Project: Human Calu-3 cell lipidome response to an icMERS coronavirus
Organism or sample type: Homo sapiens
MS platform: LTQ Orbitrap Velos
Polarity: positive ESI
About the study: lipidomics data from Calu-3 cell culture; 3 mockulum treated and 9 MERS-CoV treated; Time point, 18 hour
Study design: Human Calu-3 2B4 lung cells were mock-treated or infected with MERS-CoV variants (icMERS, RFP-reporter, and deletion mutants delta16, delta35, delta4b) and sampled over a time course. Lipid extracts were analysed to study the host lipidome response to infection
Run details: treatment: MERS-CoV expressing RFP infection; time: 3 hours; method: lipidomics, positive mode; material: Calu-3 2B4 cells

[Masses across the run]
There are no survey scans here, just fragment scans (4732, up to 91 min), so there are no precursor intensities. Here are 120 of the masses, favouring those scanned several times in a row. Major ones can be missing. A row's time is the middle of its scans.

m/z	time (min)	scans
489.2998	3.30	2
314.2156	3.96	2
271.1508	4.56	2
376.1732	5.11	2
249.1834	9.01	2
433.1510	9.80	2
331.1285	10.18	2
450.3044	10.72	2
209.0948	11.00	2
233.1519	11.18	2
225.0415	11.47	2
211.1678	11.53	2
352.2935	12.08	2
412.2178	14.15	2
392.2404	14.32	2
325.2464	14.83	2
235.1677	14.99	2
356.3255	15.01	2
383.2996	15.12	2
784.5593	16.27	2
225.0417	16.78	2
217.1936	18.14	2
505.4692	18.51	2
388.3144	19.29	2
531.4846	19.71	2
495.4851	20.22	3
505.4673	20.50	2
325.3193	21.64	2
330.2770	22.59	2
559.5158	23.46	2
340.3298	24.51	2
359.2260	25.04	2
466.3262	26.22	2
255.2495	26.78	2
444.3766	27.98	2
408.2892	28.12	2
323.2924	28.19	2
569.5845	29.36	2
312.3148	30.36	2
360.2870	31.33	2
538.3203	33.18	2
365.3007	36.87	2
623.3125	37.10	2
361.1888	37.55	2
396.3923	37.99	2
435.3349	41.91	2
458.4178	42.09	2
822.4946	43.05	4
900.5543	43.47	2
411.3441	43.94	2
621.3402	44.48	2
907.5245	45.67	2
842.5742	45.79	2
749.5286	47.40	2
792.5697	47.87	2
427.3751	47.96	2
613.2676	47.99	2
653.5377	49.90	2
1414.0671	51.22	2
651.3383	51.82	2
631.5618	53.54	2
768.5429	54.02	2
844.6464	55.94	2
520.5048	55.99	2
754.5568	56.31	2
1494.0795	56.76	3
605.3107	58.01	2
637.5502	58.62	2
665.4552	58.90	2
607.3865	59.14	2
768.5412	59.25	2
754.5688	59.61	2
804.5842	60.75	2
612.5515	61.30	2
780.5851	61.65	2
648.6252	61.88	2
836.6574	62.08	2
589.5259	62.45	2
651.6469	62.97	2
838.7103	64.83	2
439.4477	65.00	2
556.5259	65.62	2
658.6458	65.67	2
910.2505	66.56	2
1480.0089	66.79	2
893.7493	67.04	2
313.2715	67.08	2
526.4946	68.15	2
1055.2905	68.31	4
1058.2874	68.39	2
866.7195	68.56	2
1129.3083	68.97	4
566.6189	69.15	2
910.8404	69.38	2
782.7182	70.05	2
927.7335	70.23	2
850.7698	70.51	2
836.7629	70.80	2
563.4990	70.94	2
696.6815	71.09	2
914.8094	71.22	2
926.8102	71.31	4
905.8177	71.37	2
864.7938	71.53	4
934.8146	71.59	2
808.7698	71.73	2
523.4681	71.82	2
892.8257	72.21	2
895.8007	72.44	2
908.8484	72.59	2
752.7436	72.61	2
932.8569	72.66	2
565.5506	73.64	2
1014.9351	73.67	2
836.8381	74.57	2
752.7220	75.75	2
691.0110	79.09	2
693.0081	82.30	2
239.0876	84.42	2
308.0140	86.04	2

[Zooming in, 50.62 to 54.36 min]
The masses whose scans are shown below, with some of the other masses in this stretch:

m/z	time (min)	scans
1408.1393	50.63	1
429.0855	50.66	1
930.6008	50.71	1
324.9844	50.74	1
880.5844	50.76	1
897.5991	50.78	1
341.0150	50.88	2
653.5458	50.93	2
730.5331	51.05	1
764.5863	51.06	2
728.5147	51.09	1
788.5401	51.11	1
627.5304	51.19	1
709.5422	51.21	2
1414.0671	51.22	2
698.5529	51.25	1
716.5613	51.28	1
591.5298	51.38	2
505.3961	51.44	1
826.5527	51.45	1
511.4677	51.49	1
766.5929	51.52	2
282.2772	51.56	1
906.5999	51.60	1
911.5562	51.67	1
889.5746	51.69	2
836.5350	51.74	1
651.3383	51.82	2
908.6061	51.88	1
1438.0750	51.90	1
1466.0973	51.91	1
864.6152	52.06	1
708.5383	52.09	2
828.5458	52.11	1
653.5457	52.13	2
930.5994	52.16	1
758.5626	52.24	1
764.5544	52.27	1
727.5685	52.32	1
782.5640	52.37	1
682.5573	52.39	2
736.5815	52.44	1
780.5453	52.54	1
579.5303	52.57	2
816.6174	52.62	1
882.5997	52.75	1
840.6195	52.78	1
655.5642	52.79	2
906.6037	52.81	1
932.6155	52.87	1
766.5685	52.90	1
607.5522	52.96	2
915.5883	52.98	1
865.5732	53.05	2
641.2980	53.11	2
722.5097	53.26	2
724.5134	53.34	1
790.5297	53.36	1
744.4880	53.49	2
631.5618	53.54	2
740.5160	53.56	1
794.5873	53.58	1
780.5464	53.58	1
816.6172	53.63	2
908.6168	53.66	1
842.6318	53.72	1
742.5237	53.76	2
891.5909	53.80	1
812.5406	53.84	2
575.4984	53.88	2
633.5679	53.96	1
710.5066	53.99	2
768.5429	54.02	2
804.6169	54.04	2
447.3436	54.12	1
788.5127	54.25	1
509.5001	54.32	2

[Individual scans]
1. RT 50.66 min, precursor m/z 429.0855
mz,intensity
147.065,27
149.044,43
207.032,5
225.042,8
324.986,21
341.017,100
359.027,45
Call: Likely siloxane background ion.

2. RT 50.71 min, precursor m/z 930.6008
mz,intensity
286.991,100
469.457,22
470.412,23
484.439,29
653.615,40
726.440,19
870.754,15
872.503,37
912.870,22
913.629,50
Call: Best ion formula, uncertain: C49H89NO13P+.
Fragment ions: 286.991: C9H5NO10+•

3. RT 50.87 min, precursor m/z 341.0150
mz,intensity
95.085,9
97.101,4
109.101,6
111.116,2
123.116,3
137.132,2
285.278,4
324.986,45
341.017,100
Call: By mass alone: 123.116 C9H15+, 109.101 C8H13+, 97.101 C7H13+, 95.085 C7H11+. Candidate ion formulas, none certain: C18H14BrO2+, score 0.31; C10H13O11S+, score 0.18; C14H14ClN2O2S2+, score 0.13. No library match.

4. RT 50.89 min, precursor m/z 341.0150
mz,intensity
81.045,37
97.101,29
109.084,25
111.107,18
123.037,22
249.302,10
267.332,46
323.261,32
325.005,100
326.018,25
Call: By mass alone: 97.101 C7H13+, 81.045 C4H5N2+. No formula scored well. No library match.

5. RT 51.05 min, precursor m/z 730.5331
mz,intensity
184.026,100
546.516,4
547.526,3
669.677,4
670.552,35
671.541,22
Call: Best ion formula, uncertain: C40H77NO8P+. Much of the strong signal is not assigned to this ion.

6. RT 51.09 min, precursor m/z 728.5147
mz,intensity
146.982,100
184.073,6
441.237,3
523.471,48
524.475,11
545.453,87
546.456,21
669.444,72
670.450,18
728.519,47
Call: C38H76NNaO8P+; most likely C38H76NO8P as [M+Na]+. No structure assigned. Likely class: Glycerophospholipids.
Fragment ions: 728.519: C38H76NNaO8P+ (precursor); 669.444: C35H67NaO8P+; 523.471: C33H63O4+; 146.982: C2H5NaO4P+

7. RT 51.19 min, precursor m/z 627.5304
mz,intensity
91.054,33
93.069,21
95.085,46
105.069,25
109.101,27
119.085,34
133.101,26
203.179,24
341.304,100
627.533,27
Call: Best ion formula, uncertain: C41H71O4+.
Fragment ions: 627.533: C41H71O4+ (precursor); 341.304: C21H41O3+; 203.179: C15H23+; 133.101: C10H13+; 119.085: C9H11+; 109.101: C8H13+; 105.069: C8H9+; 95.085: C7H11+; 93.069: C7H9+; 91.054: C7H7+

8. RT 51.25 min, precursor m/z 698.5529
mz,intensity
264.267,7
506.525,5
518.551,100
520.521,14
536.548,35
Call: The ion is C40H76NO8+. A better scan would help confirm this.

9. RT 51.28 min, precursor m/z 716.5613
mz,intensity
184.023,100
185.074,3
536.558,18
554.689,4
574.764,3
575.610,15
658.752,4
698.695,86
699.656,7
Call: Best ion formula, uncertain: C40H78NO9+. A better scan would help confirm this.

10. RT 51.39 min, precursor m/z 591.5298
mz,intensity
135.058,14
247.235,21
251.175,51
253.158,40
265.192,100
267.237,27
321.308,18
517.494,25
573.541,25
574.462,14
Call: The ion is C38H71O4+. A better scan would help confirm this.

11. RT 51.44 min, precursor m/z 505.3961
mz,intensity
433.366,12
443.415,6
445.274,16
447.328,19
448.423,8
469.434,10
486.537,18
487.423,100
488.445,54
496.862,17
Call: Best ion formula, uncertain: C30H53N2O4+. A better scan would help confirm this. Much of the strong signal is not assigned to this ion.

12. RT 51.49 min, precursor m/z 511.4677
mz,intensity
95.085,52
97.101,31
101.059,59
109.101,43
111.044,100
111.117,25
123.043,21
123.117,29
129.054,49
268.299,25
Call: Best ion formula, uncertain: C32H63O4+. A better scan would help confirm this.
Fragment ions: 129.054: C6H9O3+; 123.117: C9H15+; 123.043: C7H7O2+; 111.117: C8H15+; 111.044: C6H7O2+; 109.101: C8H13+; 101.059: C5H9O2+; 97.101: C7H13+; 95.085: C7H11+

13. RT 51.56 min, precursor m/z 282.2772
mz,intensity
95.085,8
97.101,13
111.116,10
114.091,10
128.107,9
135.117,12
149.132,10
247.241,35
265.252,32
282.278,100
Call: A weak lead: FA 18:1 amide, C18H35NO, [M+H]+.
Fragment ions: 282.278: C18H36NO+ (precursor); 265.252: C18H33O+; 247.241: C18H31+; 149.132: C11H17+; 135.117: C10H15+; 128.107: C7H14NO+; 114.091: C6H12NO+; 111.116: C8H15+; 97.101: C7H13+; 95.085: C7H11+

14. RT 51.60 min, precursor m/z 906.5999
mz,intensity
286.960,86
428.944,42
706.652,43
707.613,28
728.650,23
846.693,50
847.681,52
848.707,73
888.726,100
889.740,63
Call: Best ion formula, uncertain: C47H89NO13P+.

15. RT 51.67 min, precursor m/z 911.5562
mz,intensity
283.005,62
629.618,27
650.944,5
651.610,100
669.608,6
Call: Best ion formula, uncertain: C47H85NaO13P+. A better scan would help confirm this.

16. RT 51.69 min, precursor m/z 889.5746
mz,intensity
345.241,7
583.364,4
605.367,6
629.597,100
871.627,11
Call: C47H86O13P+; most likely C47H85O13P as [M+H]+. No structure assigned. Likely class: Glycerophospholipids. A better scan would help confirm this.
Fragment ions: 629.597: C39H82O3P+; 345.241: C22H33O3+

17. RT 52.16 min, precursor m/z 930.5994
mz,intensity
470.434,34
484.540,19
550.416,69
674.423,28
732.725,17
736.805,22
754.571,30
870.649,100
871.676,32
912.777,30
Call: Best ion formula, uncertain: C49H89NO13P+. A better scan would help confirm this.

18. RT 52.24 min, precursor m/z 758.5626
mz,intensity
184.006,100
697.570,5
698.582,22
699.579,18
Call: Best ion formula, uncertain: C42H81NO8P+. A better scan would help confirm this.

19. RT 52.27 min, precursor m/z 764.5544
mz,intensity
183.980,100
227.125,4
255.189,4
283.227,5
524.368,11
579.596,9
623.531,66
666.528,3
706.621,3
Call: A weak lead: PC O-36:6, C44H78NO7P, [M+H]+. A better scan would help confirm this.
Fragment ions: 524.368: C26H55NO7P+; 283.227: C17H31O3+

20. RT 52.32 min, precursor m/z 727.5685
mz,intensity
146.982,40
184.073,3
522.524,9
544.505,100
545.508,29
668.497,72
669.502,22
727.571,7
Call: C39H81N2NaO6P+; most likely C39H81N2O6P as [M+Na]+. No structure assigned.
Fragment ions: 727.571: C39H81N2NaO6P+ (precursor); 668.497: C36H72NNaO6P+; 544.505: C34H67NNaO2+; 522.524: C34H68NO2+; 146.982: C2H5NaO4P+

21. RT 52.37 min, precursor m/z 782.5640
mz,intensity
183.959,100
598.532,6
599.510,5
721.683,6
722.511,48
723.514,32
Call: Best ion formula, uncertain: C44H81NO8P+. A better scan would help confirm this. Much of the strong signal is not assigned to this ion.

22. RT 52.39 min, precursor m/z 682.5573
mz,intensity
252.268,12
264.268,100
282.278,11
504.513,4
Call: Likely the lipid HexCer 34:1;O2 (C40H77NO8, [M+H-H2O]+).
Fragment ions: 282.278: C18H36NO+; 264.268: C18H34N+; 252.268: C17H34N+

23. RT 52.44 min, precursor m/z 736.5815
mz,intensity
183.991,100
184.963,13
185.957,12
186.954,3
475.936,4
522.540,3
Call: Best ion formula, uncertain: C40H83NO8P+.
Fragment ions: 183.991: C7H5O4P+•
Ranked candidates for C40H79O8P [M+NH4]+: CCCCCCCCCCCCCCCCCC(=O)OCC(COP(=O)(O)OC)OC(=O)CCCCCCCCCCCCCCCCC: 0.11; other: 0.89

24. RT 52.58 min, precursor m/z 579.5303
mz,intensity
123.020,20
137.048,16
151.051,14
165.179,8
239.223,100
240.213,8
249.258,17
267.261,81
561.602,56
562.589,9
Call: The ion is C37H71O4+. A better scan would help confirm this.

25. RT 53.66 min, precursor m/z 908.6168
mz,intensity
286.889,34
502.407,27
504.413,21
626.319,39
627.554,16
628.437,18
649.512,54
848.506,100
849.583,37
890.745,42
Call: Best ion formula, uncertain: C47H91NO13P+.

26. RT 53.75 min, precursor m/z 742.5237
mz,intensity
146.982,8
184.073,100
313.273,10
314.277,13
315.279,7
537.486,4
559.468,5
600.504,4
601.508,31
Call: Best ion formula, uncertain: C41H75NO8P+. The selected precursor is its M+2 isotope peak.

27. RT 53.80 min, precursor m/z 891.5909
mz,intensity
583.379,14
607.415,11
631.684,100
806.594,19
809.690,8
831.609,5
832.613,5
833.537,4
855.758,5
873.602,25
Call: Best ion formula, uncertain: C47H88O13P+. This ion alone may not settle the call. Much of the strong signal is not assigned to this ion.

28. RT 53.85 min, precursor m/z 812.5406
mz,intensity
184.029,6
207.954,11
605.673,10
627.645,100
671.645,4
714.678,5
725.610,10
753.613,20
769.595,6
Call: The ion is C44H79NO10P+. A better scan would help confirm this. Much of the strong signal is not assigned to this ion.

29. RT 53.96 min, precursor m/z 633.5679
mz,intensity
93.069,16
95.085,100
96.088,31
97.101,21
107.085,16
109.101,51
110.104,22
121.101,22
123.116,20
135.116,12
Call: Best ion formula, uncertain: C41H75O4+.

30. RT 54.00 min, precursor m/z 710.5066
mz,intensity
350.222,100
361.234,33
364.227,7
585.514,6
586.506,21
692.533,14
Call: The ion is C40H73NO7P+. Likely class: Glycerophospholipids. A better scan would help confirm this.
Fragment ions: 364.227: C24H30NO2+

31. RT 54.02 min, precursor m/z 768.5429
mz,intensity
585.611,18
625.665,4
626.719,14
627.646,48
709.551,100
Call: Best ion formula, uncertain: C41H80NNaO8P+. Likely class: Glycerophospholipids. A better scan would help confirm this.
Fragment ions: 709.551: C40H79NaO6P+

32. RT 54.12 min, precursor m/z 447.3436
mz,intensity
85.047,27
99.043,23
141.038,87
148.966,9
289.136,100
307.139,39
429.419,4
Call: Best ion formula, uncertain: C28H47O4+. Much of the strong signal is not assigned to this ion.

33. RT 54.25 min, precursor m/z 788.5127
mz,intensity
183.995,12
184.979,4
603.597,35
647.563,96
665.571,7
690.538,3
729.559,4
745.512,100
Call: Best ion formula, uncertain: C43H76NNaO8P+. A better scan would help confirm this.

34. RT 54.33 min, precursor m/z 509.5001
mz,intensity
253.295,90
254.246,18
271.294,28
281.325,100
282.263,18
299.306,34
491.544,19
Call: The ion is C32H65N2O2+. A better scan would help confirm this. Much of the strong signal is not assigned to this ion.

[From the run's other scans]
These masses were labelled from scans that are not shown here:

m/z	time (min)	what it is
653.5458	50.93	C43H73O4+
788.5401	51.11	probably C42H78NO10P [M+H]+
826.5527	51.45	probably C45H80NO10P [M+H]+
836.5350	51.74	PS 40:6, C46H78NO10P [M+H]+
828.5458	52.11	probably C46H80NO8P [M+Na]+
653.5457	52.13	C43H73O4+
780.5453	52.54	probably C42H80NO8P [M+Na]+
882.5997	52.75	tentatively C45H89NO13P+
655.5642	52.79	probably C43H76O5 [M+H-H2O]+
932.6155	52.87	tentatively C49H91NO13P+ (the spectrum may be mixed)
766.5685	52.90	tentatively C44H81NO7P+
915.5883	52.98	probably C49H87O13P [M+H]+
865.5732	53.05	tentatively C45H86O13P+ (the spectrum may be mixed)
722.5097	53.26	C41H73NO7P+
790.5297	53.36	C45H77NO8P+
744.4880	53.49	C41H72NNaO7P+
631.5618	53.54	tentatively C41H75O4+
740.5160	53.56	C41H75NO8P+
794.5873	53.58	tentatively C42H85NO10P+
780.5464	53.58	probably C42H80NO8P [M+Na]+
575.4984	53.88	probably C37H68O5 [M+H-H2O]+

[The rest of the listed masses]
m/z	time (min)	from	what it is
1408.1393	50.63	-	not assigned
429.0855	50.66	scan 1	probably a siloxane background ion
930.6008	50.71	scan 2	tentatively C49H89NO13P+
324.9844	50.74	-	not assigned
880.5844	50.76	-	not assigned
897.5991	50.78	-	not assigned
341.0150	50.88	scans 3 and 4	not assigned
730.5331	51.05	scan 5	tentatively C40H77NO8P+ (the spectrum may be mixed)
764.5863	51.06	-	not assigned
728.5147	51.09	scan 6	probably C38H76NO8P [M+Na]+
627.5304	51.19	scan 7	tentatively C41H71O4+
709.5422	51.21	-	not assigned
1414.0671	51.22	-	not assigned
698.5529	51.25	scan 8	probably C40H76NO8+
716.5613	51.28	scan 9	tentatively C40H78NO9+
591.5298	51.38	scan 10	probably C38H71O4+
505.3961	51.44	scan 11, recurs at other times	tentatively C30H53N2O4+ (the spectrum may be mixed) (perhaps background, or a peak's tail)
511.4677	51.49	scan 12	tentatively C32H63O4+
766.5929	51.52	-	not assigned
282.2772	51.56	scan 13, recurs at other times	tentatively FA 18:1 amide, C18H35NO [M+H]+, usually a lab contaminant (perhaps background, or a peak's tail)
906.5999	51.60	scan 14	tentatively C47H89NO13P+
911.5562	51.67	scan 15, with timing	probably [M+Na]+ of the molecule that gives 889.5746 (C47H85O13P)
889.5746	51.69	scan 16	probably C47H85O13P [M+H]+
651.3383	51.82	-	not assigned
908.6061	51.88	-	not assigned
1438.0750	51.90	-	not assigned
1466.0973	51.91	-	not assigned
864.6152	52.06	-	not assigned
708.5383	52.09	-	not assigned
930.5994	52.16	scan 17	tentatively C49H89NO13P+
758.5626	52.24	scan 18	tentatively C42H81NO8P+
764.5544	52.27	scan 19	tentatively PC O-36:6, C44H78NO7P [M+H]+
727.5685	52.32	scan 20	probably C39H81N2O6P [M+Na]+
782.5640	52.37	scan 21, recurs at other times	tentatively C44H81NO8P+ (the spectrum may be mixed) (perhaps background, or a peak's tail)
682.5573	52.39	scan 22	likely HexCer 34:1;O2, C40H77NO8 [M+H-H2O]+
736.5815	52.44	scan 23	tentatively C40H83NO8P+
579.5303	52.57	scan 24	probably C37H71O4+
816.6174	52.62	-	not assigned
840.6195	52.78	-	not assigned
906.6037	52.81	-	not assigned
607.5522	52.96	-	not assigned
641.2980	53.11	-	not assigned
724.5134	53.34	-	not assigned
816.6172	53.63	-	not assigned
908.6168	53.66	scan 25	tentatively C47H91NO13P+
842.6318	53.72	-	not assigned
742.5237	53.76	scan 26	perhaps an isotope peak of C41H75NO8P+
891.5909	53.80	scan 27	tentatively C47H88O13P+ (the spectrum may be mixed)
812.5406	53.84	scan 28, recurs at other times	probably C44H79NO10P+ (the spectrum may be mixed) (perhaps background, or a peak's tail)
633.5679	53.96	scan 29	perhaps an isotope peak of C41H75O4+
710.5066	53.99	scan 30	probably C40H73NO7P+
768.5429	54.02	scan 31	tentatively C41H80NNaO8P+
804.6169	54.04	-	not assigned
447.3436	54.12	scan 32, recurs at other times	tentatively C28H47O4+ (the spectrum may be mixed) (perhaps background, or a peak's tail)
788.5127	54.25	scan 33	tentatively C43H76NNaO8P+
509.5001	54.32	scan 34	probably C32H65N2O2+ (the spectrum may be mixed)

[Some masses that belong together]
- At 51.69 min, 2 masses probably come from one molecule, C47H85O13P: 889.5746 [M+H]+ and 911.5562 [M+Na]+.